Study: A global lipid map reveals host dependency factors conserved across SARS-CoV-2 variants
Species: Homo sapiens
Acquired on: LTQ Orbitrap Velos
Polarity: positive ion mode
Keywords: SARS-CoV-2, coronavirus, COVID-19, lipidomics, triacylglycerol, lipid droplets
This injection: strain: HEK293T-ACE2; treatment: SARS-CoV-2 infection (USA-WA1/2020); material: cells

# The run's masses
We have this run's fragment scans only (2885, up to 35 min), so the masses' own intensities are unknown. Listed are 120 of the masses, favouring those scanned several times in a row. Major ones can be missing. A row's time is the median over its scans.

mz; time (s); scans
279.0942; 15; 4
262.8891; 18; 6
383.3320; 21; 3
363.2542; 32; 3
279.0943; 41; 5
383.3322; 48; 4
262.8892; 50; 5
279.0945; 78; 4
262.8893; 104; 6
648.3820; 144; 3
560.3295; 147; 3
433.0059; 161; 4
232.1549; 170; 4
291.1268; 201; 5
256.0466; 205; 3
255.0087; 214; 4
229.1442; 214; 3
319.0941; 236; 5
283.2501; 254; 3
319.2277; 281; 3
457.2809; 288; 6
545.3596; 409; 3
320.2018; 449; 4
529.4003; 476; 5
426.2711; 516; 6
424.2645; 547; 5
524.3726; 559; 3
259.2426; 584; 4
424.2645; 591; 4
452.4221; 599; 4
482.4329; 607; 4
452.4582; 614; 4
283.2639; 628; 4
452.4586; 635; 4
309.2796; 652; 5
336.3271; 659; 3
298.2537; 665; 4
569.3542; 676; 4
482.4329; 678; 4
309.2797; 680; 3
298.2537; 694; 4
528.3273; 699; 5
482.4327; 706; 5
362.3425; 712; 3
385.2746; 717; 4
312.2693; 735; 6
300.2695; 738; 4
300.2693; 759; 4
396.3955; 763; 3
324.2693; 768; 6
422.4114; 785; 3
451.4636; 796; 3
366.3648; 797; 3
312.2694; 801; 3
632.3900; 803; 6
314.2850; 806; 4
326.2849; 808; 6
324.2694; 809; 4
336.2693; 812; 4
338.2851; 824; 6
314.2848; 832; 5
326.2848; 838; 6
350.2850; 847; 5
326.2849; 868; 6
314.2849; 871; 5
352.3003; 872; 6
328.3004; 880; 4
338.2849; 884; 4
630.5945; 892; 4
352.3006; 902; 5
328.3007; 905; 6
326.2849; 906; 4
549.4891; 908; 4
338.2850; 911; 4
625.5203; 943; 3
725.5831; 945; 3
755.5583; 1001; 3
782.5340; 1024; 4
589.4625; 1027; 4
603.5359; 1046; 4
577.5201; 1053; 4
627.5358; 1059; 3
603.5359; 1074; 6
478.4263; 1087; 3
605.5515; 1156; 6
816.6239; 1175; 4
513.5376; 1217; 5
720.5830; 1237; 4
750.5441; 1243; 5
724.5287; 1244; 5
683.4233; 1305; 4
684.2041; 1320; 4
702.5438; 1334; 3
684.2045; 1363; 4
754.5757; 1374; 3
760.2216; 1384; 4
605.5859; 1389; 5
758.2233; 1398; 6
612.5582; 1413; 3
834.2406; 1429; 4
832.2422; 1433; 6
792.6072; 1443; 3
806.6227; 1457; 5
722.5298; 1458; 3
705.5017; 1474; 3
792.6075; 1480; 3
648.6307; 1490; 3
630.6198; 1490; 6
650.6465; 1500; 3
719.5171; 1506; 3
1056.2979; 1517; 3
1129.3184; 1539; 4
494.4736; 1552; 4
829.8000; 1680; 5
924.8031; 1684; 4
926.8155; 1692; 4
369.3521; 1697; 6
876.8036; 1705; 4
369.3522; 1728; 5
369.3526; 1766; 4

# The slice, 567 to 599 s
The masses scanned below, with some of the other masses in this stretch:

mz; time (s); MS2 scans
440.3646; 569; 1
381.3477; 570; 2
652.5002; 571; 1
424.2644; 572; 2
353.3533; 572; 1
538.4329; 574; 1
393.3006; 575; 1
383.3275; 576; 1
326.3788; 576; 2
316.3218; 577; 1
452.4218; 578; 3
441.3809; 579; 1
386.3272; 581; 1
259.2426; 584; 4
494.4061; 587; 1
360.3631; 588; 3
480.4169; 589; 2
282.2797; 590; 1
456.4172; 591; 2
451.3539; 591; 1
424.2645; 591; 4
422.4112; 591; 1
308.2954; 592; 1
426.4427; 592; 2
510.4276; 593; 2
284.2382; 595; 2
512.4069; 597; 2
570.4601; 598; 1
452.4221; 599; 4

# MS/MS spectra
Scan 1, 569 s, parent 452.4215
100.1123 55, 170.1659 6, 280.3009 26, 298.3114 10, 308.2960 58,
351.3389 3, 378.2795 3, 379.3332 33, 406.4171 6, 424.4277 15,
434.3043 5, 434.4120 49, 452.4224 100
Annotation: Assigned product ions: 434.4120 C27H52N3O+, 379.3332 C23H43N2O2+, 308.2960 C20H38NO+, 100.1123 C6H14N+. The ion is C27H54N3O2+.

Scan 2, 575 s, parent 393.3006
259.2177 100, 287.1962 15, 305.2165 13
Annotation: Ion formula probably C24H41O4+. Some main peaks are unassigned, so the spectrum may be mixed.

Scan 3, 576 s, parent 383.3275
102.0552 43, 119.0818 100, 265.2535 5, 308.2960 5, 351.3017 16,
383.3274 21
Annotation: Assigned product ions: 119.0818 C4H11N2O2+, 102.0552 C4H8NO2+. Likely formula C22H42N2O3 ([M+H]+, ion C22H43N2O3+).

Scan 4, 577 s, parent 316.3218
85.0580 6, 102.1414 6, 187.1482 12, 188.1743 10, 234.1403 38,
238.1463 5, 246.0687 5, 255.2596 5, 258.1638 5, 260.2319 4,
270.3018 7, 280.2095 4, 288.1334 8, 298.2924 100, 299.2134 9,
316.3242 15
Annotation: Ion formula probably C19H42NO2+. Some main peaks are unassigned, so the spectrum may be mixed.

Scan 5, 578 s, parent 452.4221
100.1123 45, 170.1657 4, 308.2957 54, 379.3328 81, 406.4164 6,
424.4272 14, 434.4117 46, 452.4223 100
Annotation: Fragments: 379.3328 C23H43N2O2+, 308.2957 C20H38NO+. The ion is C27H54N3O2+.

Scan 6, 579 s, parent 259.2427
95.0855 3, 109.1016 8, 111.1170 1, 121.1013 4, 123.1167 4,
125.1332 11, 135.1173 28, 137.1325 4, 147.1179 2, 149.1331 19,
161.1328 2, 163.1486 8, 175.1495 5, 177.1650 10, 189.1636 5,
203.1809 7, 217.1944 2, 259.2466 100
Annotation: Peaks explained: 149.1331 C11H17+, 135.1173 C10H15+. The ion is C19H31+.

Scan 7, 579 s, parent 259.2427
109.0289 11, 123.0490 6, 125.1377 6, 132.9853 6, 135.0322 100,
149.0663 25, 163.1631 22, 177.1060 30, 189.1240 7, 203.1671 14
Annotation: The ion is C19H31+. A better scan would help confirm this. Some main peaks are unassigned, so the spectrum may be mixed.

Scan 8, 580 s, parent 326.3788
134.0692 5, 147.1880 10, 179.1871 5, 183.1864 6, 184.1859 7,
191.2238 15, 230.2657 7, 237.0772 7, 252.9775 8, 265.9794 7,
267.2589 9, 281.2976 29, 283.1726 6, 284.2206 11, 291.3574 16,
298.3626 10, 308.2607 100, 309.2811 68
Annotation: Ion formula probably C22H48N+. Some main peaks are unassigned, so the spectrum may be mixed.

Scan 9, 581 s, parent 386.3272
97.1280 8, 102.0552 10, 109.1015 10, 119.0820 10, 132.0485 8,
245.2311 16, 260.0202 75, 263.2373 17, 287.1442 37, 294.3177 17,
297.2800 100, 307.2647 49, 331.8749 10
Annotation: The ion is C22H44NO4+.

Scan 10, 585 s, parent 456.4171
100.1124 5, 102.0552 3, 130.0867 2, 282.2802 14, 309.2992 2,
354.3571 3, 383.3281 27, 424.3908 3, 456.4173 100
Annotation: Mass differences fit CH4O to 424.3908. Fragments with one fitting formula: 130.0867 C6H12NO2+, 102.0552 C4H8NO2+, 100.1124 C6H14N+. Ranked ion formulas (unconfirmed): C26H54N3O3+ 0.35.

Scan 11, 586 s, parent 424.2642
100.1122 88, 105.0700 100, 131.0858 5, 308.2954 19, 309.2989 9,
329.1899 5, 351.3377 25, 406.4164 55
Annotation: The ion is C30H34NO+. A better scan would help confirm this.

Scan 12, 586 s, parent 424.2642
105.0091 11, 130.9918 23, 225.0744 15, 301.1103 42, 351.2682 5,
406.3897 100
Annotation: The ion is C30H34NO+. A better scan would help confirm this. Some main peaks are unassigned, so the spectrum may be mixed.

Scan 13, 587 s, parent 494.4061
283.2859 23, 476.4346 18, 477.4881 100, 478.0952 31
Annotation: Ion formula probably C26H56NO7+. A better scan would help confirm this. Some main peaks are unassigned, so the spectrum may be mixed.

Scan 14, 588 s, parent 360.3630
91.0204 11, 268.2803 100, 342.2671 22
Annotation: Ion formula probably C25H46N+. Some main peaks are unassigned, so the spectrum may be mixed.

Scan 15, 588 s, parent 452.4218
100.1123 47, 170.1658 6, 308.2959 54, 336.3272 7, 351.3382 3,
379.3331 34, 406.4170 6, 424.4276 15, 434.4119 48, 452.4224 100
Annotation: Fragments: 434.4119 C27H52N3O+, 379.3331 C23H43N2O2+, 308.2959 C20H38NO+, 100.1123 C6H14N+. The ion is C27H54N3O2+.

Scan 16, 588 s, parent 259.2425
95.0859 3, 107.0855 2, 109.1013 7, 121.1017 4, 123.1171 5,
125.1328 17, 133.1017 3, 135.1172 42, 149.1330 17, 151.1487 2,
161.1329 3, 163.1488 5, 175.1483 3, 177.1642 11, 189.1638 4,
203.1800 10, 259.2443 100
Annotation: Peaks explained: 177.1642 C13H21+, 149.1330 C11H17+, 135.1172 C10H15+, 125.1328 C9H17+. The ion is C19H31+.

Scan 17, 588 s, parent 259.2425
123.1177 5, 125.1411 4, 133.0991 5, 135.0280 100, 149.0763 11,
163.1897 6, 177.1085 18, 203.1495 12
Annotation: The ion is C19H31+. A better scan would help confirm this. Some main peaks are unassigned, so the spectrum may be mixed.

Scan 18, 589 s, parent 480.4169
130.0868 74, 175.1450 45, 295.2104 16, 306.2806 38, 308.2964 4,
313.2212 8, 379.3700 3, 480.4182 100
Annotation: Fragments with one fitting formula: 130.0868 C6H12NO2+. Ranked ion formulas (unconfirmed): C28H54N3O3+ 0.76. If right, neutral C28H53N3O3, [M+H]+.

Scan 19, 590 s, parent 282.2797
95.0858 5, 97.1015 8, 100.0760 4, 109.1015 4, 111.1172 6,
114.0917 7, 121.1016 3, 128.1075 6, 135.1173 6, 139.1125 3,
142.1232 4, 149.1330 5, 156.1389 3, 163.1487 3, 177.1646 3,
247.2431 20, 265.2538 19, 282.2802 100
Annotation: Assigned product ions: 265.2538 C18H33O+, 247.2431 C18H31+, 128.1075 C7H14NO+, 114.0917 C6H12NO+, 111.1172 C8H15+, 97.1015 C7H13+. Lipid FA 18:1 amide (C18H35NO, [M+H]+), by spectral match. Belongs to fatty acid amide.

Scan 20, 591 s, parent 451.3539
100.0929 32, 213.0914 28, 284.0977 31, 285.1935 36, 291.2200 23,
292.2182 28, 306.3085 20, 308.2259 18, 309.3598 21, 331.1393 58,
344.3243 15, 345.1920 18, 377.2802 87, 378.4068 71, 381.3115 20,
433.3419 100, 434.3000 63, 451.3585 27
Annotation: Fragments: 381.3115 C22H41N2O3+, 377.2802 C22H37N2O3+, 213.0914 C14H13O2+. Ion formula probably C26H47N2O4+. Some main peaks are unassigned, so the spectrum may be mixed.

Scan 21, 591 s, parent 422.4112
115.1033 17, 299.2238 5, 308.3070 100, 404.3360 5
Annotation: Ranked ion formulas (unconfirmed): C26H52N3O+ 0.18.

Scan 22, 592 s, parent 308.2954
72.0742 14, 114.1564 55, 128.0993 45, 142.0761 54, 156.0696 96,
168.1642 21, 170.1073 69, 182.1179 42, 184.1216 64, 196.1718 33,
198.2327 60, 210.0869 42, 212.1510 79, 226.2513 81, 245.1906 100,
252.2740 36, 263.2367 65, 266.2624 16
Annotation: Mass differences fit C2H7N to 263.2367. Ion formula probably C20H38NO+. Some main peaks are unassigned, so the spectrum may be mixed.

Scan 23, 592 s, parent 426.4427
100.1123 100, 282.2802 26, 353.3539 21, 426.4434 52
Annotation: Likely formula C26H55N3O ([M+H]+, ion C26H56N3O+). Likely class: Fatty Acyls.
Chance of each structure for C26H55N3O [M+H]+: CCCCCCCCCCCCCCCC(=O)NCCN(CC)CCN(CC)CC (in silico) 13% | other 87%

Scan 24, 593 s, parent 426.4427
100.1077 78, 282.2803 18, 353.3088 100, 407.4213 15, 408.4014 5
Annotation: The ion is C26H56N3O+. A better scan would help confirm this. Some main peaks are unassigned, so the spectrum may be mixed.

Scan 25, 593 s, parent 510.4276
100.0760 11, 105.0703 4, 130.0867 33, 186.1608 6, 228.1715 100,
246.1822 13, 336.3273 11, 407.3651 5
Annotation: Assigned ions: 336.3273 C22H42NO+, 246.1822 C11H24N3O3+, 228.1715 C11H22N3O2+, 130.0867 C6H12NO2+. Ion formula probably C29H56N3O4+.

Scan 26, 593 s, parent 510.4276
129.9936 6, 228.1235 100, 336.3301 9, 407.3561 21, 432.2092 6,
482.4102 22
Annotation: Ion formula probably C29H56N3O4+. A better scan would help confirm this.

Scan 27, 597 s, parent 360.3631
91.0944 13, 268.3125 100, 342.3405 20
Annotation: The ion is C25H46N+.

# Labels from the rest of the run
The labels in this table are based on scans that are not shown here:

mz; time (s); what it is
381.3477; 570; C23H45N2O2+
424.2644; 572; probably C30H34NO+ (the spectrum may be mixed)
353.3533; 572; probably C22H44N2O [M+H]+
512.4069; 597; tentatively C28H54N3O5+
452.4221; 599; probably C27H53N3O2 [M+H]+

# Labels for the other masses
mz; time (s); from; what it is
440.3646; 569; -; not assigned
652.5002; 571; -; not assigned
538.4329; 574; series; likely a PEG-type polymer or detergent, one of a series with steps of C2H4O
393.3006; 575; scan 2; tentatively C24H41O4+ (the spectrum may be mixed)
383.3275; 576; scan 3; probably C22H42N2O3 [M+H]+
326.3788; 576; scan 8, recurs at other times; tentatively C22H48N+ (the spectrum may be mixed) (perhaps background, or a peak's tail)
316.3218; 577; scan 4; tentatively C19H42NO2+ (the spectrum may be mixed)
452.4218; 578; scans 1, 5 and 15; C27H54N3O2+
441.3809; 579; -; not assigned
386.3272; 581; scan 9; probably C22H44NO4+
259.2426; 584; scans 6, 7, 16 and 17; C19H31+
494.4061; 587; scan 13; tentatively C26H56NO7+ (the spectrum may be mixed), in a PEG-type series, so probably a contaminant
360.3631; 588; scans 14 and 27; tentatively C25H46N+ (the spectrum may be mixed)
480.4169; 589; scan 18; not assigned
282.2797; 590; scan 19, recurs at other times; putatively FA 18:1 amide, C18H35NO [M+H]+, usually a lab contaminant (perhaps background, or a peak's tail)
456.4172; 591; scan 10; not assigned
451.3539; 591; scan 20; tentatively C26H47N2O4+ (the spectrum may be mixed)
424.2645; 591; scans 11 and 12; probably C30H34NO+
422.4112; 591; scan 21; not assigned
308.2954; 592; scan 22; tentatively C20H38NO+ (the spectrum may be mixed)
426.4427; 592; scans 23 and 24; probably C26H55N3O [M+H]+
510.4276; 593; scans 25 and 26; tentatively C29H56N3O4+
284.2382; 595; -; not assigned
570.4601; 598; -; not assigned